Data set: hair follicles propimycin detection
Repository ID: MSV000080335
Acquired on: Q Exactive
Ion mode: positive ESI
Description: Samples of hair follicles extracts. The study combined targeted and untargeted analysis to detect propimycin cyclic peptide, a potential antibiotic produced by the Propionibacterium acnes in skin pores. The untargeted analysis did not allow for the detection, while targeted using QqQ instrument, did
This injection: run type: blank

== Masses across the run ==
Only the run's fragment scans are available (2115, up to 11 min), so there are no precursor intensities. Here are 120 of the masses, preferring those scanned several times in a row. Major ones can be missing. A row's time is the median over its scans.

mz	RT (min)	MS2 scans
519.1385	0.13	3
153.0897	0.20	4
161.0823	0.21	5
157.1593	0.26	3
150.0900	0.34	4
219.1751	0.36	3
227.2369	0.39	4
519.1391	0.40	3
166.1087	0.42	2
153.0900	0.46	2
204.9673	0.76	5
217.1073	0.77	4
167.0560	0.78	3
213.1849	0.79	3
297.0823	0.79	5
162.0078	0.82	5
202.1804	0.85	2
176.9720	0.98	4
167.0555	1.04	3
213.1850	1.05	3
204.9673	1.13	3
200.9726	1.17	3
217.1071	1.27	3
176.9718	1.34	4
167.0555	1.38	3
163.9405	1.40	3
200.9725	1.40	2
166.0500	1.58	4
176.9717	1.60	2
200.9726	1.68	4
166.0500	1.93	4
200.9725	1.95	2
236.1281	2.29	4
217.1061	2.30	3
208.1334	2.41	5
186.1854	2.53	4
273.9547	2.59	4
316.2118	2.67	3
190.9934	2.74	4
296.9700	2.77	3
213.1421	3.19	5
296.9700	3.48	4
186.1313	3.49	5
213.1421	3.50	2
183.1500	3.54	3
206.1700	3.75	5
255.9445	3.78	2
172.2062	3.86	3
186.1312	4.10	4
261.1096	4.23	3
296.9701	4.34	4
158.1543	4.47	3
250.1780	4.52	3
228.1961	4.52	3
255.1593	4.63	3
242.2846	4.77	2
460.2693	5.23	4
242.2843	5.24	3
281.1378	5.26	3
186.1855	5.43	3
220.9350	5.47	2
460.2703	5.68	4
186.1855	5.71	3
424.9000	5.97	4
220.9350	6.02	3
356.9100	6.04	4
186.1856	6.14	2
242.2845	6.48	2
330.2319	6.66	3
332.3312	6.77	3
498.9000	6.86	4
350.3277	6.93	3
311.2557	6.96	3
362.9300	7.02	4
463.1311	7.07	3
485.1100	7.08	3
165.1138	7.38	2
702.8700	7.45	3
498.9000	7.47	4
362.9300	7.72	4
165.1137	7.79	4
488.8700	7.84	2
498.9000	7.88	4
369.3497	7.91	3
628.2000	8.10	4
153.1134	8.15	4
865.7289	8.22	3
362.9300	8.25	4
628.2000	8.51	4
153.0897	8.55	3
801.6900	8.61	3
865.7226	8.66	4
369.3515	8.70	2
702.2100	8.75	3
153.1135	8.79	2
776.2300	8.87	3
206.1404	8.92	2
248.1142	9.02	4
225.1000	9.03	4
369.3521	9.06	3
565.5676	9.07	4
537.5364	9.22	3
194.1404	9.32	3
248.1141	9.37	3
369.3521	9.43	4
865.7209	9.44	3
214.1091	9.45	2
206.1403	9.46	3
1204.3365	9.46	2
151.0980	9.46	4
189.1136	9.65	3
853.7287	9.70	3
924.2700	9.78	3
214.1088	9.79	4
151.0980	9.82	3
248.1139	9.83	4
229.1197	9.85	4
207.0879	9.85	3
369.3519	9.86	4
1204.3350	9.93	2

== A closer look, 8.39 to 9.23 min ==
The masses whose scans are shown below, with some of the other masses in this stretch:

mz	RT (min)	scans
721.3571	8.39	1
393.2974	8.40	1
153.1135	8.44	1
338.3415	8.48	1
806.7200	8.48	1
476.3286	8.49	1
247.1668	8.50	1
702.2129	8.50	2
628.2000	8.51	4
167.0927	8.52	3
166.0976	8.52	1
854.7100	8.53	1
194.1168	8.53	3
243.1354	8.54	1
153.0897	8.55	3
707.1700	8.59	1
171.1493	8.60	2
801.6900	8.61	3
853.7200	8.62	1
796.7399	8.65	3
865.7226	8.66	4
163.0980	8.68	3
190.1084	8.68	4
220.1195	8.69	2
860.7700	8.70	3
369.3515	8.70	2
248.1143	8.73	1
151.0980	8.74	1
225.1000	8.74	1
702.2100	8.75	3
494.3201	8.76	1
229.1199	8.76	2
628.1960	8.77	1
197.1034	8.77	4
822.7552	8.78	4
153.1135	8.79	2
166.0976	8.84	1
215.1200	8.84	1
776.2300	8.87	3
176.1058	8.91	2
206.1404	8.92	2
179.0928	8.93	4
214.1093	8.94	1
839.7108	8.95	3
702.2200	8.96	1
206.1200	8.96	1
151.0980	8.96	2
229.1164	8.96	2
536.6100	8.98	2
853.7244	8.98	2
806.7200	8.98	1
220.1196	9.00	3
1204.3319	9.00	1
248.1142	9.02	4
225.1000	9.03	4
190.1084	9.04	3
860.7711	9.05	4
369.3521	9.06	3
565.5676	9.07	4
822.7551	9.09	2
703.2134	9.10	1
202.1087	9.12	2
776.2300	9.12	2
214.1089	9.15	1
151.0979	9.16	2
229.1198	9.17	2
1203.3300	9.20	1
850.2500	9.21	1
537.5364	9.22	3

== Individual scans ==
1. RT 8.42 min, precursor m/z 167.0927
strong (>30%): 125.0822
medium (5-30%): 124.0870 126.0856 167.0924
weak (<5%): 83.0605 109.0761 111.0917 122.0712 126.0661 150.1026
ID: Likely formula C7H10N4O ([M+H]+, ion C7H11N4O+). Class: Organonitrogen compounds.
Peak assignments:
m/z 109.0761 C6H9N2+ (CH2N2O lost)
m/z 124.0870 C6H10N3+ (HNCO lost)
m/z 125.0822 C5H9N4+ (C2H2O lost)
m/z 167.0924 C7H11N4O+ (precursor)
Possible structures for C7H10N4O [M+H]+ (probability):
CC(=O)Nc1nc(C)nc(C)n1 (in silico) 6%
CC(=O)Nc1nnc(C)c(C)n1 (in silico) 5%
N-[6-(methylamino)pyrimidin-4-yl]acetamide, CNc1cc(NC(C)=O)ncn1 4%
none of these 85%

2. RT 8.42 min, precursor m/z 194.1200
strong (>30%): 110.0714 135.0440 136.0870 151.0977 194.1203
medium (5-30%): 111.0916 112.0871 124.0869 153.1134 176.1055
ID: No annotation.

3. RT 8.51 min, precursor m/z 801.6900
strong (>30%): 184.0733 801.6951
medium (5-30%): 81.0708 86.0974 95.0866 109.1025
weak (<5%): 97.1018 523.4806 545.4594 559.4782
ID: Level 3: SM 41:1;O2 | C46H93N2O6P | [M+H]+. Sum composition; the individual chains are not resolved.
Peak assignments:
m/z 81.0708 C6H9+
m/z 86.0974 C5H12N+
m/z 95.0866 C7H11+
m/z 109.1025 C8H13+
m/z 184.0733 C5H15NO4P+

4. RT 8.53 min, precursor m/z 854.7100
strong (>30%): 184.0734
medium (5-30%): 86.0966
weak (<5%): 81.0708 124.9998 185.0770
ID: Likely formula C50H96NO7P ([M+H]+, ion C50H97NO7P+). Class: Glycerophospholipids.
Peak assignments:
m/z 86.0966 C5H12N+
m/z 124.9998 C2H6O4P+
m/z 184.0734 C5H15NO4P+

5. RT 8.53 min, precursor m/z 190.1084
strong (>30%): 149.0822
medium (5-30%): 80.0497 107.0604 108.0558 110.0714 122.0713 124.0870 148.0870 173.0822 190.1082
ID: The ion is C9H12N5+.
Peak assignments:
m/z 80.0497 C5H6N+
m/z 107.0604 C6H7N2+ (C3H5N3 lost)
m/z 108.0558 C5H6N3+ (C4H6N2 lost)
m/z 110.0714 C5H8N3+ (C4H4N2 lost)
m/z 122.0713 C6H8N3+ (C3H4N2 lost)
m/z 124.0870 C6H10N3+ (C3H2N2 lost)
m/z 148.0870 C8H10N3+ (CH2N2 lost)
m/z 149.0822 C7H9N4+ (C2H3N lost)
m/z 173.0822 C9H9N4+ (NH3 lost)
m/z 190.1082 C9H12N5+ (precursor)

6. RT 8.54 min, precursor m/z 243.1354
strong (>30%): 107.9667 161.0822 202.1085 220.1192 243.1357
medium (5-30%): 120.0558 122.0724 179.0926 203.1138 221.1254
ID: The ion is C12H15N6+. Another ion of the same compound would help confirm this.
Peak assignments:
m/z 120.0558 C6H6N3+
m/z 122.0724 C6H8N3+
m/z 161.0822 C8H9N4+ (C4H6N2 lost)
m/z 202.1085 C10H12N5+ (C2H3N lost)
m/z 243.1357 C12H15N6+ (precursor)

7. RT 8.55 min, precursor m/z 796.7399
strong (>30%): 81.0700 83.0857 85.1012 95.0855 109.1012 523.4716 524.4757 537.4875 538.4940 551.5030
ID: Lipid: TG 46:0 (C49H94O6, [M+NH4]+). Sum composition; the individual chains are not resolved.
Peak assignments:
m/z 81.0700 C6H9+
m/z 83.0857 C6H11+
m/z 85.1012 C6H13+
m/z 95.0855 C7H11+
m/z 109.1012 C8H13+
m/z 523.4716 C33H63O4+
m/z 537.4875 C34H65O4+
m/z 551.5030 C35H67O4+

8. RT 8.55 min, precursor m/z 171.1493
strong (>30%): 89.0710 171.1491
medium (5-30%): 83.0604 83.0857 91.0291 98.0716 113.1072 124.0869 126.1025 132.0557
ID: Likely formula C9H18N2O ([M+H]+, ion C9H19N2O+).
Peak assignments:
m/z 83.0604 C4H7N2+ (C5H12O lost)
m/z 83.0857 C6H11+ (C3H8N2O lost)
m/z 89.0710 C3H9N2O+ (C6H10 lost)
m/z 113.1072 C6H13N2+ (C3H6O lost)
m/z 171.1491 C9H19N2O+ (precursor)
Possible structures for C9H18N2O [M+H]+ (probability):
3-Cyclohexyl-1,1-dimethylurea, CN(C)C(=O)NC1CCCCC1 14%
none of these 86%

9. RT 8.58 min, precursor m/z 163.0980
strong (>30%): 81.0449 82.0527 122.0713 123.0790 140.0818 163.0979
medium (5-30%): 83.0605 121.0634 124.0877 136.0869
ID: The ion is C8H11N4+.
Peak assignments:
m/z 81.0449 C4H5N2+ (C4H6N2 lost)
m/z 83.0605 C4H7N2+ (C4H4N2 lost)
m/z 122.0713 C6H8N3+ (C2H3N lost)
m/z 124.0877 C6H10N3+ (C2HN lost)
m/z 136.0869 C7H10N3+ (HCN lost)
m/z 163.0979 C8H11N4+ (precursor)

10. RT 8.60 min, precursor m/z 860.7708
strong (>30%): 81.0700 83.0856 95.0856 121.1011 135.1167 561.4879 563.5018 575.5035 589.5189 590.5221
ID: Level 3: TG 51:3 | C54H98O6 | [M+NH4]+.
Peak assignments:
m/z 81.0700 C6H9+
m/z 83.0856 C6H11+
m/z 95.0856 C7H11+
m/z 121.1011 C9H13+
m/z 135.1167 C10H15+
m/z 561.4879 C36H65O4+
m/z 563.5018 C36H67O4+
m/z 575.5035 C37H67O4+
m/z 589.5189 C38H69O4+

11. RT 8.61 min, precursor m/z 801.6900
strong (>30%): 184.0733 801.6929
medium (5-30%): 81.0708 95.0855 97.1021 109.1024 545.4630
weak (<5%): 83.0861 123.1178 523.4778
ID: sphingomyelin; SM 41:1;O2; C46H93N2O6P; [M+H]+.
Peak assignments:
m/z 81.0708 C6H9+
m/z 83.0861 C6H11+
m/z 95.0855 C7H11+
m/z 97.1021 C7H13+
m/z 109.1024 C8H13+
m/z 123.1178 C9H15+
m/z 184.0733 C5H15NO4P+
m/z 801.6929 C46H94N2O6P+ (precursor)

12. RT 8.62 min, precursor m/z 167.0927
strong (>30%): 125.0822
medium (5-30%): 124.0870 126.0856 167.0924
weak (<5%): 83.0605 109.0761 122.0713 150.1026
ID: Likely formula C7H10N4O ([M+H]+, ion C7H11N4O+). Class: Organonitrogen compounds.
Peak assignments:
m/z 124.0870 C6H10N3+ (HNCO lost)
m/z 125.0822 C5H9N4+ (C2H2O lost)
m/z 167.0924 C7H11N4O+ (precursor)
Possible structures for C7H10N4O [M+H]+ (probability):
CC(=O)Nc1nc(C)nc(C)n1 (in silico) 6%
CC(=O)Nc1nnc(C)c(C)n1 (in silico) 5%
N-[6-(methylamino)pyrimidin-4-yl]acetamide, CNc1cc(NC(C)=O)ncn1 4%
none of these 85%

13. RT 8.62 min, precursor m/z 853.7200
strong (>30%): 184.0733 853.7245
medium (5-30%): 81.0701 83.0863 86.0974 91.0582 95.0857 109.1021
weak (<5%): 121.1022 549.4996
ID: Formula only (level 4): ion C50H98N2O6P+; adduct uncertain.
Peak assignments:
m/z 81.0701 C6H9+
m/z 83.0863 C6H11+
m/z 86.0974 C5H12N+
m/z 95.0857 C7H11+
m/z 109.1021 C8H13+
m/z 121.1022 C9H13+
m/z 184.0733 C5H15NO4P+
m/z 853.7245 C50H98N2O6P+ (precursor)

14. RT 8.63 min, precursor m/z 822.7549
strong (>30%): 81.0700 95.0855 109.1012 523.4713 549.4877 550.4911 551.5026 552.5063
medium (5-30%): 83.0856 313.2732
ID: [M+NH4]+ of TG 48:1, C51H96O6 (rule-based lipid annotation). Sum composition; the individual chains are not resolved.
Peak assignments:
m/z 81.0700 C6H9+
m/z 83.0856 C6H11+
m/z 95.0855 C7H11+
m/z 109.1012 C8H13+
m/z 313.2732 C19H37O3+
m/z 523.4713 C33H63O4+
m/z 549.4877 C35H65O4+
m/z 551.5026 C35H67O4+

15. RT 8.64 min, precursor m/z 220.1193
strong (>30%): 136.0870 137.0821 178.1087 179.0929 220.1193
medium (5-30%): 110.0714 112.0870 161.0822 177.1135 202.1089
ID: Best ion formula, uncertain: C10H14N5O+.
Peak assignments:
m/z 110.0714 C5H8N3+
m/z 112.0870 C5H10N3+
m/z 136.0870 C7H10N3+ (C3H4N2O lost)
m/z 137.0821 C6H9N4+ (C4H5NO lost)
m/z 161.0822 C8H9N4+ (C2H5NO lost)
m/z 178.1087 C8H12N5+ (C2H2O lost)
m/z 179.0929 C8H11N4O+ (C2H3N lost)
m/z 202.1089 C10H12N5+ (H2O lost)
m/z 220.1193 C10H14N5O+ (precursor)

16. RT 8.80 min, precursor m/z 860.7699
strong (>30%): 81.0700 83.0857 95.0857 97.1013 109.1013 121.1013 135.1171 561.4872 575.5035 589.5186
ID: triacylglycerol; TG 51:3; C54H98O6; [M+NH4]+. Only the total of carbons and double bonds is known.
Peak assignments:
m/z 81.0700 C6H9+
m/z 83.0857 C6H11+
m/z 95.0857 C7H11+
m/z 97.1013 C7H13+
m/z 109.1013 C8H13+
m/z 121.1013 C9H13+
m/z 135.1171 C10H15+
m/z 561.4872 C36H65O4+
m/z 575.5035 C37H67O4+
m/z 589.5186 C38H69O4+

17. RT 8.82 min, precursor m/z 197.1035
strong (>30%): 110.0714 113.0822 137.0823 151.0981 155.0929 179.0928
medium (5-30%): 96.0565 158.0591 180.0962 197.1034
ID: Likely formula C8H12N4O2 ([M+H]+, ion C8H13N4O2+).
Peak assignments:
m/z 96.0565 C4H6N3+
m/z 110.0714 C5H8N3+ (C3H5NO2 lost)
m/z 113.0822 C4H9N4+ (C4H4O2 lost)
m/z 137.0823 C6H9N4+ (C2H4O2 lost)
m/z 151.0981 C7H11N4+ (CH2O2 lost)
m/z 155.0929 C6H11N4O+ (C2H2O lost)
m/z 179.0928 C8H11N4O+ (H2O lost)
m/z 197.1034 C8H13N4O2+ (precursor)

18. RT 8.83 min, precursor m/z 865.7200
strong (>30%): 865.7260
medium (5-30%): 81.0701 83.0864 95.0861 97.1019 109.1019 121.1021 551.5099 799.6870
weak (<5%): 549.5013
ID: Best ion formula, uncertain: C54H98NaO6+.
Peak assignments:
m/z 81.0701 C6H9+
m/z 83.0864 C6H11+
m/z 95.0861 C7H11+
m/z 97.1019 C7H13+
m/z 109.1019 C8H13+
m/z 121.1021 C9H13+
m/z 865.7260 C54H98NaO6+ (precursor)

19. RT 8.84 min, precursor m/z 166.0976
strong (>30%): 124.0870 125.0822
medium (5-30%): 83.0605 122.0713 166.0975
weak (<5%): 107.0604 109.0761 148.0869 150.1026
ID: Likely formula C8H11N3O ([M+H]+, ion C8H12N3O+). A better scan would help confirm this.
Peak assignments:
m/z 83.0605 C4H7N2+ (C4H5NO lost)
m/z 122.0713 C6H8N3+ (C2H4O lost)
m/z 124.0870 C6H10N3+ (C2H2O lost)
m/z 166.0975 C8H12N3O+ (precursor)
Possible structures for C8H11N3O [M+H]+ (probability):
N-(2,5-dimethylpyrimidin-4-yl)acetamide, CC(=O)Nc1nc(C)ncc1C (in silico) 8%
CC(=O)Nc1cnc(C)nc1C (in silico) 4%
CC(=O)Nc1nc(C)cnc1C (in silico) 3%
none of these 85%

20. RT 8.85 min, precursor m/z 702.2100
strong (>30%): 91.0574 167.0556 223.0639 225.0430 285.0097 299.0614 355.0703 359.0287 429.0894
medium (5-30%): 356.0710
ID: Likely siloxane background ion.

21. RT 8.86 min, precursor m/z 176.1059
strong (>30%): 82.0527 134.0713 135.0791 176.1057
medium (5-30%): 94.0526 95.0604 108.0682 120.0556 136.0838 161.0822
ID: Best ion formula, uncertain: C9H15NNaO+. Another ion of the same compound would help confirm this.

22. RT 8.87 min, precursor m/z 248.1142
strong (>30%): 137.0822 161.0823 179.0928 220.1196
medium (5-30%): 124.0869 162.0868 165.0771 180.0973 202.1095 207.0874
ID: Best ion formula, uncertain: C11H14N5O2+.
Peak assignments:
m/z 124.0869 C6H10N3+
m/z 137.0822 C6H9N4+
m/z 161.0823 C8H9N4+ (C3H5NO2 lost)
m/z 165.0771 C7H9N4O+ (C4H5NO lost)
m/z 179.0928 C8H11N4O+ (C3H3NO lost)
m/z 202.1095 C10H12N5+ (CH2O2 lost)
m/z 207.0874 C9H11N4O2+ (C2H3N lost)
m/z 220.1196 C10H14N5O+ (CO lost)

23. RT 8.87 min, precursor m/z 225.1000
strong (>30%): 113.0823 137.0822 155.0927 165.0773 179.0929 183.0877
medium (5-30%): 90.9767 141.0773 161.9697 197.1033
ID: Likely formula C9H12N4O3 ([M+H]+, ion C9H13N4O3+).
Peak assignments:
m/z 113.0823 C4H9N4+
m/z 137.0822 C6H9N4+ (C3H4O3 lost)
m/z 141.0773 C5H9N4O+ (C4H4O2 lost)
m/z 155.0927 C6H11N4O+ (C3H2O2 lost)
m/z 165.0773 C7H9N4O+ (C2H4O2 lost)
m/z 179.0929 C8H11N4O+ (CH2O2 lost)
m/z 183.0877 C7H11N4O2+ (C2H2O lost)
m/z 197.1033 C8H13N4O2+ (CO lost)

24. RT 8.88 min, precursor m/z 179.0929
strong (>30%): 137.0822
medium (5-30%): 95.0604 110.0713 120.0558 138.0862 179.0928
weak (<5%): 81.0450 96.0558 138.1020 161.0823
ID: Likely formula C8H10N4O ([M+H]+, ion C8H11N4O+).
Peak assignments:
m/z 95.0604 C5H7N2+ (C3H4N2O lost)
m/z 96.0558 C4H6N3+ (C4H5NO lost)
m/z 110.0713 C5H8N3+ (C3H3NO lost)
m/z 120.0558 C6H6N3+ (C2H5NO lost)
m/z 137.0822 C6H9N4+ (C2H2O lost)
m/z 179.0928 C8H11N4O+ (precursor)

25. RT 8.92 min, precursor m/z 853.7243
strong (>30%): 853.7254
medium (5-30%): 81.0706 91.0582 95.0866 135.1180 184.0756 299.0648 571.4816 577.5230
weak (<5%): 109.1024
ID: Small ions: 135.1180 C10H15+, 109.1024 C8H13+, 95.0866 C7H11+, 81.0706 C6H9+.

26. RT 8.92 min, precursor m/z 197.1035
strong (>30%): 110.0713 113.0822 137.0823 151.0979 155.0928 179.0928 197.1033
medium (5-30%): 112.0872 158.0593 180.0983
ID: Likely formula C8H12N4O2 ([M+H]+, ion C8H13N4O2+).
Peak assignments:
m/z 110.0713 C5H8N3+ (C3H5NO2 lost)
m/z 112.0872 C5H10N3+ (C3H3NO2 lost)
m/z 113.0822 C4H9N4+ (C4H4O2 lost)
m/z 137.0823 C6H9N4+ (C2H4O2 lost)
m/z 151.0979 C7H11N4+ (CH2O2 lost)
m/z 155.0928 C6H11N4O+ (C2H2O lost)
m/z 179.0928 C8H11N4O+ (H2O lost)
m/z 197.1033 C8H13N4O2+ (precursor)

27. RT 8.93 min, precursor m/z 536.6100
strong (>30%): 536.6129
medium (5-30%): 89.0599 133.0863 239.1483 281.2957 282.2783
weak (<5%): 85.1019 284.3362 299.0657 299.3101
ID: Small ions: 89.0599 C4H9O2+, 85.1019 C6H13+.

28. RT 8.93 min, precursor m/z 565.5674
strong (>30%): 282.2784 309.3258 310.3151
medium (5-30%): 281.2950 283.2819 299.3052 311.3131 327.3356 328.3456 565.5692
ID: Likely N-[2-(hexadecanoylamino)ethyl]octadecanamide, CCCCCCCCCCCCCCCCCC(=O)NCCNC(=O)CCCCCCCCCCCCCCC or a close isomer (C36H72N2O2, [M+H]+). Class: Fatty Acyls.
Peak assignments:
m/z 281.2950 C18H37N2+
m/z 282.2784 C18H36NO+
m/z 299.3052 C18H39N2O+
m/z 309.3258 C20H41N2+
m/z 327.3356 C20H43N2O+
m/z 565.5692 C36H73N2O2+ (precursor)

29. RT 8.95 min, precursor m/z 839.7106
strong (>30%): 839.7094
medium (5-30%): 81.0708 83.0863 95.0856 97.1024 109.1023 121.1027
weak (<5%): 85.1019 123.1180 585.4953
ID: Best ion formula, uncertain: C52H96NaO6+.
Peak assignments:
m/z 81.0708 C6H9+
m/z 83.0863 C6H11+
m/z 85.1019 C6H13+
m/z 95.0856 C7H11+
m/z 97.1024 C7H13+
m/z 109.1023 C8H13+
m/z 121.1027 C9H13+
m/z 123.1180 C9H15+
m/z 839.7094 C52H96NaO6+ (precursor)

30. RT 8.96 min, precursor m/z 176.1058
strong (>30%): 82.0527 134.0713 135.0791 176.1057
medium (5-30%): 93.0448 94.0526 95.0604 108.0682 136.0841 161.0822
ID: Best ion formula, uncertain: C9H15NNaO+. Another ion of the same compound would help confirm this.

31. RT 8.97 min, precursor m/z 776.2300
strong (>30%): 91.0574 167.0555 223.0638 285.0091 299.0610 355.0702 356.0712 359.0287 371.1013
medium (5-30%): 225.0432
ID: Likely siloxane background ion.

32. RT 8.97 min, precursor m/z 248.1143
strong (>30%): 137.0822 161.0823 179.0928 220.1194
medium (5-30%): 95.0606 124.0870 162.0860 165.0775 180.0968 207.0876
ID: Best ion formula, uncertain: C11H14N5O2+.
Peak assignments:
m/z 95.0606 C5H7N2+
m/z 124.0870 C6H10N3+
m/z 137.0822 C6H9N4+
m/z 161.0823 C8H9N4+ (C3H5NO2 lost)
m/z 165.0775 C7H9N4O+ (C4H5NO lost)
m/z 179.0928 C8H11N4O+ (C3H3NO lost)
m/z 207.0876 C9H11N4O2+ (C2H3N lost)
m/z 220.1194 C10H14N5O+ (CO lost)

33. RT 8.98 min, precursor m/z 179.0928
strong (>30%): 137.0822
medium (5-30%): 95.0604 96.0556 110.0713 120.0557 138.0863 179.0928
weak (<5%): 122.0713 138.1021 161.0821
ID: Likely formula C8H10N4O ([M+H]+, ion C8H11N4O+).
Peak assignments:
m/z 95.0604 C5H7N2+ (C3H4N2O lost)
m/z 96.0556 C4H6N3+ (C4H5NO lost)
m/z 110.0713 C5H8N3+ (C3H3NO lost)
m/z 120.0557 C6H6N3+ (C2H5NO lost)
m/z 122.0713 C6H8N3+ (C2H3NO lost)
m/z 137.0822 C6H9N4+ (C2H2O lost)
m/z 161.0821 C8H9N4+ (H2O lost)
m/z 179.0928 C8H11N4O+ (precursor)

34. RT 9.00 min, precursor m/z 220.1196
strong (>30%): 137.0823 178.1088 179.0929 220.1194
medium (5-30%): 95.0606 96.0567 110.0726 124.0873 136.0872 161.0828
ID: The ion is C10H14N5O+. A better scan would help confirm this.
Peak assignments:
m/z 95.0606 C5H7N2+
m/z 96.0567 C4H6N3+
m/z 124.0873 C6H10N3+ (C4H4N2O lost)
m/z 136.0872 C7H10N3+ (C3H4N2O lost)
m/z 137.0823 C6H9N4+ (C4H5NO lost)
m/z 161.0828 C8H9N4+ (C2H5NO lost)
m/z 178.1088 C8H12N5+ (C2H2O lost)
m/z 179.0929 C8H11N4O+ (C2H3N lost)
m/z 220.1194 C10H14N5O+ (precursor)

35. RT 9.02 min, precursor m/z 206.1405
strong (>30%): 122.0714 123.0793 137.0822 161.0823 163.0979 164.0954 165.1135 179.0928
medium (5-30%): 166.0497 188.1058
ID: Best ion formula, uncertain: C10H16N5+.
Peak assignments:
m/z 122.0714 C6H8N3+ (C4H8N2 lost)
m/z 137.0822 C6H9N4+ (C4H7N lost)
m/z 161.0823 C8H9N4+ (C2H7N lost)
m/z 163.0979 C8H11N4+ (C2H5N lost)
m/z 165.1135 C8H13N4+ (C2H3N lost)

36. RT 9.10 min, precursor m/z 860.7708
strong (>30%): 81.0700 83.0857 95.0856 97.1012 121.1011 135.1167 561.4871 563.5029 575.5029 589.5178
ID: The ion is C54H102NO6+. Class: Glycerolipids.
Peak assignments:
m/z 81.0700 C6H9+
m/z 83.0857 C6H11+
m/z 95.0856 C7H11+
m/z 97.1012 C7H13+
m/z 121.1011 C9H13+
m/z 135.1167 C10H15+
m/z 561.4871 C36H65O4+
m/z 563.5029 C36H67O4+
m/z 575.5029 C37H67O4+
m/z 589.5178 C38H69O4+

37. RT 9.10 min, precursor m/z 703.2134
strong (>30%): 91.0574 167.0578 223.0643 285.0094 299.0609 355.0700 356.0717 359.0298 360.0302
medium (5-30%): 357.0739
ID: Likely siloxane background ion.

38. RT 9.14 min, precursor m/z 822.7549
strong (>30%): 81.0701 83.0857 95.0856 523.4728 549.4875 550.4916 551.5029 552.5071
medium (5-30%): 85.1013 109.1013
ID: triacylglycerol; TG 48:1; C51H96O6; [M+NH4]+.
Peak assignments:
m/z 81.0701 C6H9+
m/z 83.0857 C6H11+
m/z 85.1013 C6H13+
m/z 95.0856 C7H11+
m/z 109.1013 C8H13+
m/z 523.4728 C33H63O4+
m/z 549.4875 C35H65O4+
m/z 551.5029 C35H67O4+

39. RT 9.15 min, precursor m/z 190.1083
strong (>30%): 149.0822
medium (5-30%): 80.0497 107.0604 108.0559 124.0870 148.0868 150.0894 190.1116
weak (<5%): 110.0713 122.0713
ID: The ion is C9H12N5+.
Peak assignments:
m/z 80.0497 C5H6N+
m/z 107.0604 C6H7N2+ (C3H5N3 lost)
m/z 108.0559 C5H6N3+ (C4H6N2 lost)
m/z 110.0713 C5H8N3+ (C4H4N2 lost)
m/z 122.0713 C6H8N3+ (C3H4N2 lost)
m/z 124.0870 C6H10N3+ (C3H2N2 lost)
m/z 148.0868 C8H10N3+ (CH2N2 lost)
m/z 149.0822 C7H9N4+ (C2H3N lost)

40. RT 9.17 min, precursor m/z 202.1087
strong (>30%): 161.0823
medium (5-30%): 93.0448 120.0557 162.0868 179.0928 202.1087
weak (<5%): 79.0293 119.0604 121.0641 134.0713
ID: The ion is C10H12N5+.
Peak assignments:
m/z 93.0448 C5H5N2+
m/z 120.0557 C6H6N3+ (C4H6N2 lost)
m/z 161.0823 C8H9N4+ (C2H3N lost)
m/z 202.1087 C10H12N5+ (precursor)

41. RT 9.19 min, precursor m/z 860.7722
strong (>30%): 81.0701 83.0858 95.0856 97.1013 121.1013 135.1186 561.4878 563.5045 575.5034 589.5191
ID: The ion is C54H102NO6+.
Peak assignments:
m/z 81.0701 C6H9+
m/z 83.0858 C6H11+
m/z 95.0856 C7H11+
m/z 97.1013 C7H13+
m/z 121.1013 C9H13+
m/z 561.4878 C36H65O4+
m/z 563.5045 C36H67O4+
m/z 575.5034 C37H67O4+
m/z 589.5191 C38H69O4+

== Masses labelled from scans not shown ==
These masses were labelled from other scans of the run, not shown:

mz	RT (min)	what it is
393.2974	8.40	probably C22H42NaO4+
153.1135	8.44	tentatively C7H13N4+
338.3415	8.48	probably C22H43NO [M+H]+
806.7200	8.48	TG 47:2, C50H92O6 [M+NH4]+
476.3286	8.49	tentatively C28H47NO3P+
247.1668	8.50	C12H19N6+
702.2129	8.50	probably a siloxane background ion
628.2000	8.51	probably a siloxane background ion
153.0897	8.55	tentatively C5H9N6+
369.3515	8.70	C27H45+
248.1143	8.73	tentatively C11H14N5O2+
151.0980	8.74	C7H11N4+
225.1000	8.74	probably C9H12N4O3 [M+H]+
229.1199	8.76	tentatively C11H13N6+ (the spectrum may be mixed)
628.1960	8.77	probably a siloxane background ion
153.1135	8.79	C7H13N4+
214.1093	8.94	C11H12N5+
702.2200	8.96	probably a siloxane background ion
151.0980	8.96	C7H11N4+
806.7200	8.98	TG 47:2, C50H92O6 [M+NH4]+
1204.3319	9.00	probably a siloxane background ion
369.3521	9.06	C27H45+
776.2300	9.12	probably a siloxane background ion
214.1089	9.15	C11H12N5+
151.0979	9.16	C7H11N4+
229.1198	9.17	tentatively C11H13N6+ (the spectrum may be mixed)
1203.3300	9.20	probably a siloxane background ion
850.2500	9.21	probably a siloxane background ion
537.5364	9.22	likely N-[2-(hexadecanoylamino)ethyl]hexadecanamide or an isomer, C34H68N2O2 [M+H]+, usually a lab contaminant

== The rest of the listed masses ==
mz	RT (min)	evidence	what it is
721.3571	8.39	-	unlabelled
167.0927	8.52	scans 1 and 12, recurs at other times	probably C7H10N4O [M+H]+ (perhaps background, or a peak's tail)
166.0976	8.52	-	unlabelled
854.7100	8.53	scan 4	probably C50H96NO7P [M+H]+
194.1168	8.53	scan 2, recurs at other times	unlabelled (perhaps background, or a peak's tail)
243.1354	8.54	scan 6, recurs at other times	probably C12H15N6+ (perhaps background, or a peak's tail)
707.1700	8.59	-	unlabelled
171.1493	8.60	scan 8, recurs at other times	probably C9H18N2O [M+H]+ (perhaps background, or a peak's tail)
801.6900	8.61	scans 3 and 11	SM 41:1;O2, C46H93N2O6P [M+H]+
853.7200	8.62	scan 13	C50H98N2O6P+
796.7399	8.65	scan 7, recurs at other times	TG 46:0, C49H94O6 [M+NH4]+ (perhaps background, or a peak's tail)
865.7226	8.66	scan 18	tentatively C54H98NaO6+
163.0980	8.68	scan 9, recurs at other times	C8H11N4+ (perhaps background, or a peak's tail)
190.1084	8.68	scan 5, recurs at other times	C9H12N5+ (perhaps background, or a peak's tail)
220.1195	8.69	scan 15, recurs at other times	tentatively C10H14N5O+ (perhaps background, or a peak's tail)
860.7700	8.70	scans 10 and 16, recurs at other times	TG 51:3, C54H98O6 [M+NH4]+ (perhaps background, or a peak's tail)
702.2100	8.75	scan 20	probably a siloxane background ion
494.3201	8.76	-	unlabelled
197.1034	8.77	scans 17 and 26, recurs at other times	probably C8H12N4O2 [M+H]+ (perhaps background, or a peak's tail)
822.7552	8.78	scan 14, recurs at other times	TG 48:1, C51H96O6 [M+NH4]+ (perhaps background, or a peak's tail)
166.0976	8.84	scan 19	probably C8H11N3O [M+H]+
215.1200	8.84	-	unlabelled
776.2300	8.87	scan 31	probably a siloxane background ion
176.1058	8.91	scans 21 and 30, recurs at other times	tentatively C9H15NNaO+ (perhaps background, or a peak's tail)
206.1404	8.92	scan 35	tentatively C10H16N5+
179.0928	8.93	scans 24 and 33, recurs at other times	probably C8H10N4O [M+H]+ (perhaps background, or a peak's tail)
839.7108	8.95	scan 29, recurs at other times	tentatively C52H96NaO6+ (perhaps background, or a peak's tail)
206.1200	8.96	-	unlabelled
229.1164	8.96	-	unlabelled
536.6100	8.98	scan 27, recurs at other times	unlabelled (perhaps background, or a peak's tail)
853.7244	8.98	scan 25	unlabelled
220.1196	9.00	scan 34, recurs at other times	probably C10H14N5O+ (perhaps background, or a peak's tail)
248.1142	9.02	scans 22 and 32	tentatively C11H14N5O2+
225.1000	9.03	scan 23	probably C9H12N4O3 [M+H]+
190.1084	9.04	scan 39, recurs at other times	C9H12N5+ (perhaps background, or a peak's tail)
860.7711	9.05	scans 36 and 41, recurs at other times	C54H102NO6+ (perhaps background, or a peak's tail)
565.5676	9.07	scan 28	likely N-[2-(hexadecanoylamino)ethyl]octadecanamide or an isomer, C36H72N2O2 [M+H]+, usually a lab contaminant
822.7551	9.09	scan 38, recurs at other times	TG 48:1, C51H96O6 [M+NH4]+ (perhaps background, or a peak's tail)
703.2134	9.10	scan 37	probably a siloxane background ion
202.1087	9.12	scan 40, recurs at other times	C10H12N5+ (perhaps background, or a peak's tail)